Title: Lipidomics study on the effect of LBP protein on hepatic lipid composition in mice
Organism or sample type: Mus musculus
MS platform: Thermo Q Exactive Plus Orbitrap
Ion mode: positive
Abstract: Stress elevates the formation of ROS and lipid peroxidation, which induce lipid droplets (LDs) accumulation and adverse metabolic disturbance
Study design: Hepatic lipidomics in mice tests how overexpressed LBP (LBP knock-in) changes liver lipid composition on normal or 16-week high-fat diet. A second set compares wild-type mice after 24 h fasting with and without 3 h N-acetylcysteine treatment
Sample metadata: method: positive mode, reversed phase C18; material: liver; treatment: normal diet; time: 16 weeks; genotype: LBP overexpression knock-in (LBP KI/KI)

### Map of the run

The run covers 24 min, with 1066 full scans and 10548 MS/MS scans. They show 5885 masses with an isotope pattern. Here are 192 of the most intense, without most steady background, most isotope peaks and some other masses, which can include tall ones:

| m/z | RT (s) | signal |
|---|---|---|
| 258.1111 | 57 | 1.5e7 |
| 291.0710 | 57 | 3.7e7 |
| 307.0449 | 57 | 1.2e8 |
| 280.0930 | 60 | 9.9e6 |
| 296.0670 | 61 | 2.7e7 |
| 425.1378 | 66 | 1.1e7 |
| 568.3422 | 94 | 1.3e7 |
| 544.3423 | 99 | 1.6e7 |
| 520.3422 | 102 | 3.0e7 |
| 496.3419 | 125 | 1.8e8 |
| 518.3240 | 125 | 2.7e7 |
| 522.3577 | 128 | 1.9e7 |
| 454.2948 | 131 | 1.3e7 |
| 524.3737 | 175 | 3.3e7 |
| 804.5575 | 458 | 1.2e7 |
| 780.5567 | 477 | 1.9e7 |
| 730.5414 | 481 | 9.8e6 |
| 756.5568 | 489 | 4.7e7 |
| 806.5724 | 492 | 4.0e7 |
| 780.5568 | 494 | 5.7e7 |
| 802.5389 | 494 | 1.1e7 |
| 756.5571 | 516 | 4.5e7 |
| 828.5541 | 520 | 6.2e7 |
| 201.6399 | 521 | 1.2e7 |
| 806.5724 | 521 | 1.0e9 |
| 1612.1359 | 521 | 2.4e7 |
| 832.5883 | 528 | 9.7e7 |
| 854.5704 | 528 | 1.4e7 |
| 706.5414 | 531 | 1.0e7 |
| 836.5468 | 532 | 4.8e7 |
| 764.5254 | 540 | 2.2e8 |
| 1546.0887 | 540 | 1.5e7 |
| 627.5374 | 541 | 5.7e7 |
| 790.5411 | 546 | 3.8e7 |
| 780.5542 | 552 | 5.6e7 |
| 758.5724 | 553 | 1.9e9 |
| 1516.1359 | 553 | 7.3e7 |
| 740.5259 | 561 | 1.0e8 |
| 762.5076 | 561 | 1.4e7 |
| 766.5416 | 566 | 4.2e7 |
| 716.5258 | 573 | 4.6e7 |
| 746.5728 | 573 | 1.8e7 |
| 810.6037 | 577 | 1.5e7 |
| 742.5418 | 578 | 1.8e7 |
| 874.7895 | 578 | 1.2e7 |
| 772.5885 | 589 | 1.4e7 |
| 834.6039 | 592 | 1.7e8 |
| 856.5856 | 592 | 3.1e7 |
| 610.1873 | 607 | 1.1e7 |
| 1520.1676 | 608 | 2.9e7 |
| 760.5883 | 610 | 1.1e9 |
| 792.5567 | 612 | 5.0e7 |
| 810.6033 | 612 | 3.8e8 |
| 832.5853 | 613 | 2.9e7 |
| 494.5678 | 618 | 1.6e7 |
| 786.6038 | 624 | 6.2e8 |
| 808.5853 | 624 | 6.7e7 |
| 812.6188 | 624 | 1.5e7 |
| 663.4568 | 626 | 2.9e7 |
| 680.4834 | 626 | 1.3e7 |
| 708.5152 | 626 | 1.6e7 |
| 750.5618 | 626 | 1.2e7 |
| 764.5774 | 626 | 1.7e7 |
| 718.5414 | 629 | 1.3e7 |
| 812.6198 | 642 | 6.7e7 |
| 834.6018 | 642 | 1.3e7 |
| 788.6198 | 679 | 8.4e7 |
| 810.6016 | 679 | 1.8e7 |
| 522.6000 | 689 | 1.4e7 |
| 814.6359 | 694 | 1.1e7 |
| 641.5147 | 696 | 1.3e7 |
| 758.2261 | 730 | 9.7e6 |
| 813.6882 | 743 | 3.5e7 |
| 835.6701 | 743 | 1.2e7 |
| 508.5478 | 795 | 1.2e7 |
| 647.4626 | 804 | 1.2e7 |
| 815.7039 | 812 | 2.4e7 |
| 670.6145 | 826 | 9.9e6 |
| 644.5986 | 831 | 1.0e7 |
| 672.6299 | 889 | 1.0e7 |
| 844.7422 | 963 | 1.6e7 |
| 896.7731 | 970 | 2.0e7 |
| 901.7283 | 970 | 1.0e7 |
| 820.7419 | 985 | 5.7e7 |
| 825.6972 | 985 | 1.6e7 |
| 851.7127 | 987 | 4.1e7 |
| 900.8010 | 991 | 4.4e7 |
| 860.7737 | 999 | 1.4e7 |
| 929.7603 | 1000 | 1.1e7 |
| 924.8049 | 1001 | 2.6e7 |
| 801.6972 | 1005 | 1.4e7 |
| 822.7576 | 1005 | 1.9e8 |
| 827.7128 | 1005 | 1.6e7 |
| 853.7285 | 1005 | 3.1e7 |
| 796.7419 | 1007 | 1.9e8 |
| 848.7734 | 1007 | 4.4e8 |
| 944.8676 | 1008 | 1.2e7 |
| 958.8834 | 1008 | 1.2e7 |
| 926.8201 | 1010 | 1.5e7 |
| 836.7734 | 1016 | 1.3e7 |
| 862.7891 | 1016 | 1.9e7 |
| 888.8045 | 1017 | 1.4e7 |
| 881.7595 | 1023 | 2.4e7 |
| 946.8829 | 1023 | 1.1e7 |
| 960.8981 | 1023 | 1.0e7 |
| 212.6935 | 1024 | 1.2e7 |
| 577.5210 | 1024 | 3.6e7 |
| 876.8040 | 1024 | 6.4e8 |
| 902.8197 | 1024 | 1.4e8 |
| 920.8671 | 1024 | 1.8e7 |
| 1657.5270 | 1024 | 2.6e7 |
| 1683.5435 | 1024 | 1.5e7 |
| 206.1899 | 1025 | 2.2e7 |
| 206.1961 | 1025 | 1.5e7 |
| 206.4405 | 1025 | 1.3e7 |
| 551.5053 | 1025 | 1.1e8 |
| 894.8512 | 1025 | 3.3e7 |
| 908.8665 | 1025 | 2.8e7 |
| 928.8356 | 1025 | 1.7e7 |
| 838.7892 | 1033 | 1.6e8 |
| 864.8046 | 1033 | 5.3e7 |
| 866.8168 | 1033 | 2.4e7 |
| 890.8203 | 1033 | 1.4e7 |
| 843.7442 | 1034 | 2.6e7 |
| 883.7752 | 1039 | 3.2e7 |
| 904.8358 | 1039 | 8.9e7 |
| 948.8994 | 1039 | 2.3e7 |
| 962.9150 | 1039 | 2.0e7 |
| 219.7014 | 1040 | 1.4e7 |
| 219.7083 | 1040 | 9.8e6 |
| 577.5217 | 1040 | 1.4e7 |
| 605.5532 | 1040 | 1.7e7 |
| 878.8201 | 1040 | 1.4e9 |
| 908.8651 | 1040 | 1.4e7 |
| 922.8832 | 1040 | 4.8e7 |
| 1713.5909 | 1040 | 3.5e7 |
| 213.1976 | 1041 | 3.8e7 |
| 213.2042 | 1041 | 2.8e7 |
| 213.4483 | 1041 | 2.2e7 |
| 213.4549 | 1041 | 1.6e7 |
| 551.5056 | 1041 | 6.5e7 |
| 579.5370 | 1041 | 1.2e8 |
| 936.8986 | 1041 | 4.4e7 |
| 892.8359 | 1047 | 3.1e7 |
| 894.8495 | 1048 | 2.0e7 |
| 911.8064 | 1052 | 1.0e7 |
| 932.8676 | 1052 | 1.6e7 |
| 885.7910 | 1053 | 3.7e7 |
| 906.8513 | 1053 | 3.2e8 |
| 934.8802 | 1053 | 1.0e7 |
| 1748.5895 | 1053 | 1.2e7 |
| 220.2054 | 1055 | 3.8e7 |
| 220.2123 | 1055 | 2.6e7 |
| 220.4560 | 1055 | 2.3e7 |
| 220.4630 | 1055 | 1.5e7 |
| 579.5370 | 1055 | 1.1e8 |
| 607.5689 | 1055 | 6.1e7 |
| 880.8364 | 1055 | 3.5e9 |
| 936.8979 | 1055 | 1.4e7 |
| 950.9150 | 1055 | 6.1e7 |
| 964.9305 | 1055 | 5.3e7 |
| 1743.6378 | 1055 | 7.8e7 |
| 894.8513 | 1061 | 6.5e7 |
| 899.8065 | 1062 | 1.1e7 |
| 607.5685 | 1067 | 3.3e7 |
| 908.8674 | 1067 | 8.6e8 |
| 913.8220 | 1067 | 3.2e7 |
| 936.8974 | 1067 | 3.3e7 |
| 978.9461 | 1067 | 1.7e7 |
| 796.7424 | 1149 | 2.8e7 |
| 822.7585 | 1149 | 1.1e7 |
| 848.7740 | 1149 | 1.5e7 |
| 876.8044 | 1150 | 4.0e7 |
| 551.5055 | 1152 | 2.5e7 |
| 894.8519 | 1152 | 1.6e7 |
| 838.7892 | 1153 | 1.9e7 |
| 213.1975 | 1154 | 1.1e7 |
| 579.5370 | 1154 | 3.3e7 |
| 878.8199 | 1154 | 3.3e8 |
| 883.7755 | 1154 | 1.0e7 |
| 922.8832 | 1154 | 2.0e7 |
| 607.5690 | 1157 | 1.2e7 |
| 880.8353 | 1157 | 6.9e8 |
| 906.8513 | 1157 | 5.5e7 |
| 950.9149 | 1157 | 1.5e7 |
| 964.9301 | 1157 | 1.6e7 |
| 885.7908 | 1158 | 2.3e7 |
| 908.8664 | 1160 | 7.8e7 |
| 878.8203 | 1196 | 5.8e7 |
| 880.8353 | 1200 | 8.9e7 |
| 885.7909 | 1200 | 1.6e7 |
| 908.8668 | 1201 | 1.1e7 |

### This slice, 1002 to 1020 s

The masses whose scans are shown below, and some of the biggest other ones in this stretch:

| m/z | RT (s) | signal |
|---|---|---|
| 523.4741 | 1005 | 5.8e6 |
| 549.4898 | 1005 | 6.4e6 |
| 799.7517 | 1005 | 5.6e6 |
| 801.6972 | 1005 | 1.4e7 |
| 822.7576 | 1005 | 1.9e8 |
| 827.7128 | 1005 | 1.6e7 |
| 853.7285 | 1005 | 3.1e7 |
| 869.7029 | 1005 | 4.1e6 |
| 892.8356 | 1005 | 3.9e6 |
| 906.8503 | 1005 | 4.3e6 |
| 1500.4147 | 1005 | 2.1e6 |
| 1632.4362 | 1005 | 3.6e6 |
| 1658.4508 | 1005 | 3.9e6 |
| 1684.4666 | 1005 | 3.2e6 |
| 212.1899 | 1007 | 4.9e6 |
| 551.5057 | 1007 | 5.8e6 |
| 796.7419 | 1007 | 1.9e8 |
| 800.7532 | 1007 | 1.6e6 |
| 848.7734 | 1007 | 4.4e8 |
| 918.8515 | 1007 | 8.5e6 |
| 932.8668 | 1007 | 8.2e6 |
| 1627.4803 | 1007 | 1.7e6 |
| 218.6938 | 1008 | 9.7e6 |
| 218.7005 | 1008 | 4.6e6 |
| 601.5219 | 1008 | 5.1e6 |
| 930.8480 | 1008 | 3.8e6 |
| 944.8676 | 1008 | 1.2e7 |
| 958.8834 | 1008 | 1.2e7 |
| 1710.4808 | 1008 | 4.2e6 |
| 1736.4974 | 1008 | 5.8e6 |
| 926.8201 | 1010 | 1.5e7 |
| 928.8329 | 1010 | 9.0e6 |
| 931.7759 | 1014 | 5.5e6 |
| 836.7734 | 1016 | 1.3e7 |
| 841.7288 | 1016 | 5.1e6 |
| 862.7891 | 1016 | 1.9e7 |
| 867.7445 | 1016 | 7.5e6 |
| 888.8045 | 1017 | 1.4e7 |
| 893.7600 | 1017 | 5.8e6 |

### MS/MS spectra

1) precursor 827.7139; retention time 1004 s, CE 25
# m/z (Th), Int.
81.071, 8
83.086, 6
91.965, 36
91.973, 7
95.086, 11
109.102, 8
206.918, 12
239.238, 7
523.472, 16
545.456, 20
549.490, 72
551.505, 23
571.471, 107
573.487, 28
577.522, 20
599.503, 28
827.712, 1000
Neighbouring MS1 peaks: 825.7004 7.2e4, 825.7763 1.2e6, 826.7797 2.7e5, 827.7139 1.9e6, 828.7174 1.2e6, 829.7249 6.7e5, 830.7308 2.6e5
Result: Ion formula C51H96NaO6+; adduct and structure open.

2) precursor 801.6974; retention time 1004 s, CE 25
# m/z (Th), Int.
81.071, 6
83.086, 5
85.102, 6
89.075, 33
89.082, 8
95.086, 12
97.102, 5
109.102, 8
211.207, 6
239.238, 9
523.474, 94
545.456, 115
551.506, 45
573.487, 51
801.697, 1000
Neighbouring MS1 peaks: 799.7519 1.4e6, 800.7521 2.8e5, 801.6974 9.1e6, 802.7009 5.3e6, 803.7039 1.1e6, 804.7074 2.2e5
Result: Ion formula C49H94NaO6+; adduct and structure open.

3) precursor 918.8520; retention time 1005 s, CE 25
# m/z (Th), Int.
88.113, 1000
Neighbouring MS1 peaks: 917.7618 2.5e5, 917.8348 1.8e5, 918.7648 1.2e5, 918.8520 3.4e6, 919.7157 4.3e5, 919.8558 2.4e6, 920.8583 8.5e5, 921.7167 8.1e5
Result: Tentative composition C58H112NO6+. This scan alone may not settle the call. (p = 0.89)

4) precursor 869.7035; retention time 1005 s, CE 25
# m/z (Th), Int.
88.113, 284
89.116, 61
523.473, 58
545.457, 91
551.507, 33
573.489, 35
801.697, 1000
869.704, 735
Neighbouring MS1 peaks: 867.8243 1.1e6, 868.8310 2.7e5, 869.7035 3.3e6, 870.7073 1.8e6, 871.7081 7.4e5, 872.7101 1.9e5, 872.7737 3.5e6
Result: Ion formula C53H98KO6+; adduct and structure open. Another ion of the same compound would help confirm this.

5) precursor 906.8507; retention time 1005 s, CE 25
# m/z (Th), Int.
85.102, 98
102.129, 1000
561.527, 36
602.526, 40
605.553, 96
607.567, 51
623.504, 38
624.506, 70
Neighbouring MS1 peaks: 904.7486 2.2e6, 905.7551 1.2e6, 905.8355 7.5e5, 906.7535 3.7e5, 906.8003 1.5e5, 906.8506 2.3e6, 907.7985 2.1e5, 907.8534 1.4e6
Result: Tentative composition C57H112NO6+. (p = 0.84).
Peak assignments:
605.553 = C39H73O4+
85.102 = C6H13+

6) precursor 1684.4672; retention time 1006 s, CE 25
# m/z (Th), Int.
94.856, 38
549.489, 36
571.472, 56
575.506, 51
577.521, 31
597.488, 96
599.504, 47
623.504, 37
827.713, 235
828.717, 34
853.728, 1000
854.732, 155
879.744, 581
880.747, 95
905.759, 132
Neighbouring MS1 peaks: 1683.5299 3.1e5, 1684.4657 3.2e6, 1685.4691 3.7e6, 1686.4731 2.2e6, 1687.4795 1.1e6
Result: Comes out with scan 4, and together they fit one molecule, C53H98O6, as [M+K]+ there and [2M+Na]+ here. The ion is then C106H196NaO12+.

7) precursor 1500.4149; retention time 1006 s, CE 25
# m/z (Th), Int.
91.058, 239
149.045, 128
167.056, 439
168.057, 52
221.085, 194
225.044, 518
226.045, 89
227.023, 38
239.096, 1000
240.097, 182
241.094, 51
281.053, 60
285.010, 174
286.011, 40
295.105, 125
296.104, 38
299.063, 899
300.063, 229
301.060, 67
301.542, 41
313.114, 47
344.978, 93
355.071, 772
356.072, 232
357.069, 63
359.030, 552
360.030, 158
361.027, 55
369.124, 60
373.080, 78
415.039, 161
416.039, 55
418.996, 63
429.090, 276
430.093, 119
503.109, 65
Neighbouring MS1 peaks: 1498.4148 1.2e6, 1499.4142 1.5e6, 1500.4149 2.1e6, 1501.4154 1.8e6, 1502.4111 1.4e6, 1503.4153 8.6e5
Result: Reads as siloxane background ion. (p = 0.95)

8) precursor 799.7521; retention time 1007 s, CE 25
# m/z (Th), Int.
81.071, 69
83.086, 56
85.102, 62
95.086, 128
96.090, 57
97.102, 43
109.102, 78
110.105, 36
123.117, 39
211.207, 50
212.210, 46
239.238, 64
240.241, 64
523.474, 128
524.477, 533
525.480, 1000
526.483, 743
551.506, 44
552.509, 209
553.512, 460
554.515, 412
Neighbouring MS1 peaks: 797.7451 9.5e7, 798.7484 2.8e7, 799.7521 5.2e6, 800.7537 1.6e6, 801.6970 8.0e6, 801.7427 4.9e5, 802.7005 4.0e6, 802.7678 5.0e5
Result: Fragments with one fitting formula: 109.102 C8H13+, 95.086 C7H11+, 85.102 C6H13+, 83.086 C6H11+, 81.071 C6H9+.

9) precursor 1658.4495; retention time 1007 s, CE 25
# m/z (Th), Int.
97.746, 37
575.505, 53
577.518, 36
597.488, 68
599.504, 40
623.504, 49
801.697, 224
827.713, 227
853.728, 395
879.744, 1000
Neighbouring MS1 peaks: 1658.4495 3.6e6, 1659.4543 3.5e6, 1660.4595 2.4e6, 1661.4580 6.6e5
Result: Tentative composition C106H193O12+. Another ion of the same compound would help confirm this. Some main peaks are unassigned, so the spectrum may be mixed.

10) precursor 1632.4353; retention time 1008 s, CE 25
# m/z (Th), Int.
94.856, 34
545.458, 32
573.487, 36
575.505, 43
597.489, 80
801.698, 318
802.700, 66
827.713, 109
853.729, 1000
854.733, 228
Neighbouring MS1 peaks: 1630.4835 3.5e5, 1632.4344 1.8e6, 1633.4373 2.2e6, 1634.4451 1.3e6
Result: Ion formula C102H192NaO12+; adduct and structure open. Another ion of the same compound would help confirm this. Some main peaks are unassigned, so the spectrum may be mixed.

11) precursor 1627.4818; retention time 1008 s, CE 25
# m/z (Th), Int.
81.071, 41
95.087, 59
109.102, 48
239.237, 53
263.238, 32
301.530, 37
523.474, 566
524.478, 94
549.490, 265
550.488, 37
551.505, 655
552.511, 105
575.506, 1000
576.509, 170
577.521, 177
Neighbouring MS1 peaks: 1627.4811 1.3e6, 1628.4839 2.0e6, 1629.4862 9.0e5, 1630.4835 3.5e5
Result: Ion formula C102H196NO12+; adduct and structure open. Another ion of the same compound would help confirm this. Some main peaks are unassigned, so the spectrum may be mixed.

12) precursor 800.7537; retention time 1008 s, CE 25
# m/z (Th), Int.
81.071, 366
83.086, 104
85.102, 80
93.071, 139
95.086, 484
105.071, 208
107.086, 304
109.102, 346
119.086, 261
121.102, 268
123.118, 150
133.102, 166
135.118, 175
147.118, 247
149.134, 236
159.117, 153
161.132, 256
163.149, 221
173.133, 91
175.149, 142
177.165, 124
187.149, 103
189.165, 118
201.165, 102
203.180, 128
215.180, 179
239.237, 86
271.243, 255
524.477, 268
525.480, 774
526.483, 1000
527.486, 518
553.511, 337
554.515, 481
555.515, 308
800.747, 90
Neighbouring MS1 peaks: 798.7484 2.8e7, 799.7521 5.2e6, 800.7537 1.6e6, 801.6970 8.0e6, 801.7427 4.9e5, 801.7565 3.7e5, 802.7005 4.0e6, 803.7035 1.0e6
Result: Fragments with one fitting formula: 163.149 C12H19+, 149.134 C11H17+, 147.118 C11H15+, 135.118 C10H15+, 133.102 C10H13+, 123.118 C9H15+, 121.102 C9H13+, 109.102 C8H13+, 107.086 C8H11+, 105.071 C8H9+, 95.086 C7H11+, 93.071 C7H9+, 85.102 C6H13+, 83.086 C6H11+, 81.071 C6H9+.

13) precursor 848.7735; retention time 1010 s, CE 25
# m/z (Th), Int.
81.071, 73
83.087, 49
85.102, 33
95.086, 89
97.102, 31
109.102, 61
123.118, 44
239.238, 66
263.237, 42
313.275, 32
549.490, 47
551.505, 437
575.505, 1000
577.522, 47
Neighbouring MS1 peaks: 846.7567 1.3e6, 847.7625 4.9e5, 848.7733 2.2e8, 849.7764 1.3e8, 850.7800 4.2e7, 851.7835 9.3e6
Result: Elutes with scan 4, and the two masses fit one molecule, C53H98O6, as [M+K]+ there and [M+NH4]+ here. Lipid: TG 50:2 (C53H98O6, [M+NH4]+).
Peak assignments:
577.522 = C37H69O4+
123.118 = C9H15+
109.102 = C8H13+
95.086 = C7H11+
83.087 = C6H11+
81.071 = C6H9+

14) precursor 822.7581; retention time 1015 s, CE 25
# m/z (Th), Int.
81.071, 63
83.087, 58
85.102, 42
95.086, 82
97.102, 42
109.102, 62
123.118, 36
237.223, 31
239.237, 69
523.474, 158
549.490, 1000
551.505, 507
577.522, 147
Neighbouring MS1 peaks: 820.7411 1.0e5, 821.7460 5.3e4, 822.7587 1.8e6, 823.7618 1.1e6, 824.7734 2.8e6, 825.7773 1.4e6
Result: [M+NH4]+ of TG 48:1, C51H96O6 (rule-based lipid annotation).
Peak assignments:
577.522 = C37H69O4+
109.102 = C8H13+
97.102 = C7H13+
95.086 = C7H11+
85.102 = C6H13+
83.087 = C6H11+
81.071 = C6H9+

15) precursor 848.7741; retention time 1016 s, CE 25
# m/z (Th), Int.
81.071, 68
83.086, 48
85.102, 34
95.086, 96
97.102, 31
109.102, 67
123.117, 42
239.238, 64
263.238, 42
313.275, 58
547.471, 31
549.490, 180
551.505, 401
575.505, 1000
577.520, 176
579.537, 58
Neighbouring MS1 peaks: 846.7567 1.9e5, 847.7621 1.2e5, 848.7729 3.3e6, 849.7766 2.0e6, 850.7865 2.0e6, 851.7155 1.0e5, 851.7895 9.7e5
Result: Appears at about the same time as scan 4, and together they fit one molecule, C53H98O6, as [M+K]+ there and [M+NH4]+ here. [M+NH4]+ of TG 50:2, C53H98O6 (rule-based lipid annotation).
Peak assignments:
579.537 = C37H71O4+
313.275 = C19H37O3+
239.238 = C16H31O+
123.117 = C9H15+
109.102 = C8H13+
95.086 = C7H11+
83.086 = C6H11+
81.071 = C6H9+

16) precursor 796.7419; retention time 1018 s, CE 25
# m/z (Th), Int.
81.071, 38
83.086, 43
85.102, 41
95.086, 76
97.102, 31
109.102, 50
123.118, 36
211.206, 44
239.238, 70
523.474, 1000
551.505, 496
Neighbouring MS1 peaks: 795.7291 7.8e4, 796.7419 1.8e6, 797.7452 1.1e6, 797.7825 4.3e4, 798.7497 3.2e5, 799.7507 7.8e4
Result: Lipid: TG 46:0 (C49H94O6, [M+NH4]+).
Peak assignments:
109.102 = C8H13+
95.086 = C7H11+
85.102 = C6H13+
83.086 = C6H11+

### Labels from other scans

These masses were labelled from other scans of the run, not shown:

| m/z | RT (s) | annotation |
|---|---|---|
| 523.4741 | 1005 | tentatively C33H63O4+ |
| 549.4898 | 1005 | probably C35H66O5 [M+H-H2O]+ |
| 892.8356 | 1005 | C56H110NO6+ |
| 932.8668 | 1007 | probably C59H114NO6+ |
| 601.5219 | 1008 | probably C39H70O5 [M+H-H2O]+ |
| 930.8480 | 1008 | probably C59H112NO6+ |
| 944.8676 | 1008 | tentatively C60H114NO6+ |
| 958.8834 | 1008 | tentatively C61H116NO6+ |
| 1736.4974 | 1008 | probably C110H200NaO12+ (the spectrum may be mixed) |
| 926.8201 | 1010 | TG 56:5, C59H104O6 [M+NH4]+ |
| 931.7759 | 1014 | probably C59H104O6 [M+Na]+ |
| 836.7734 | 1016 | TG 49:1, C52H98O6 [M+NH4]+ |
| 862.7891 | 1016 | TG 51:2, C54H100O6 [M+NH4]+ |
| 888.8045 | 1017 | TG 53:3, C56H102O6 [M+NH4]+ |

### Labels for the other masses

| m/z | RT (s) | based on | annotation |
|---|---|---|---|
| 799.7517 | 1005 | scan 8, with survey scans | probably an isotope peak of 796.7419 |
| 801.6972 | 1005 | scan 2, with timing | probably [M+Na]+ of the molecule that gives 796.7419 (TG 46:0) |
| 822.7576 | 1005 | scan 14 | TG 48:1, C51H96O6 [M+NH4]+ |
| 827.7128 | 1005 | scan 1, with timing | probably [M+Na]+ of the molecule that gives 822.7576 (TG 48:1) |
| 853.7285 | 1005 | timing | probably [M+Na]+ of the molecule that gives 848.7734 (TG 50:2) |
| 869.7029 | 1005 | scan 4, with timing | probably [M+K]+ of the molecule that gives 848.7734 (TG 50:2) |
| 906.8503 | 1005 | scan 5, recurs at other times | tentatively C57H112NO6+ (perhaps background, or a peak's tail) |
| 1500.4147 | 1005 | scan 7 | probably a siloxane background ion |
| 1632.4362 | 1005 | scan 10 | probably C102H192NaO12+ (the spectrum may be mixed) |
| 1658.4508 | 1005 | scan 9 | tentatively C106H193O12+ (the spectrum may be mixed) |
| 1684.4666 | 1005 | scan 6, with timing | probably [2M+Na]+ of the molecule that gives 848.7734 (TG 50:2) |
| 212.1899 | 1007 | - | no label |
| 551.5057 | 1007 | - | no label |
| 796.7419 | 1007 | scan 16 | TG 46:0, C49H94O6 [M+NH4]+ |
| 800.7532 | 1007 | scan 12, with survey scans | probably an isotope peak of 796.7419 |
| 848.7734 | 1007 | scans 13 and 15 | TG 50:2, C53H98O6 [M+NH4]+ |
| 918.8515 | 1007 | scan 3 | tentatively C58H112NO6+ |
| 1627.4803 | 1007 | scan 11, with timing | probably [2M+NH4]+ of the molecule that gives 822.7576 (TG 48:1) |
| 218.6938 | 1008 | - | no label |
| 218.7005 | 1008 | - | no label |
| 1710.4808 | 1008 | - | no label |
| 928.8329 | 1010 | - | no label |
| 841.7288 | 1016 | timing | probably [M+Na]+ of the molecule that gives 836.7734 (TG 49:1) |
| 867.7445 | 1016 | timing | probably [M+Na]+ of the molecule that gives 862.7891 (TG 51:2) |
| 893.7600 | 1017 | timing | probably [M+Na]+ of the molecule that gives 888.8045 (TG 53:3) |

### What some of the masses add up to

- At 1005 s, 3 masses probably come from one molecule, TG 48:1 (C51H96O6): 822.7576 [M+NH4]+, 827.7128 [M+Na]+ and 1627.4803 [2M+NH4]+.
- At 1007 s, 4 masses probably come from one molecule, TG 50:2 (C53H98O6): 848.7734 [M+NH4]+, 853.7285 [M+Na]+, 869.7029 [M+K]+ and 1684.4666 [2M+Na]+.
- At 1007 s, 2 masses probably come from one molecule, TG 46:0 (C49H94O6): 796.7419 [M+NH4]+ and 801.6972 [M+Na]+.
- At 1016 s, 2 masses probably come from one molecule, TG 51:2 (C54H100O6): 862.7891 [M+NH4]+ and 867.7445 [M+Na]+.
- At 1016 s, 2 masses probably come from one molecule, TG 49:1 (C52H98O6): 836.7734 [M+NH4]+ and 841.7288 [M+Na]+.
- At 1017 s, 2 masses probably come from one molecule, TG 53:3 (C56H102O6): 888.8045 [M+NH4]+ and 893.7600 [M+Na]+.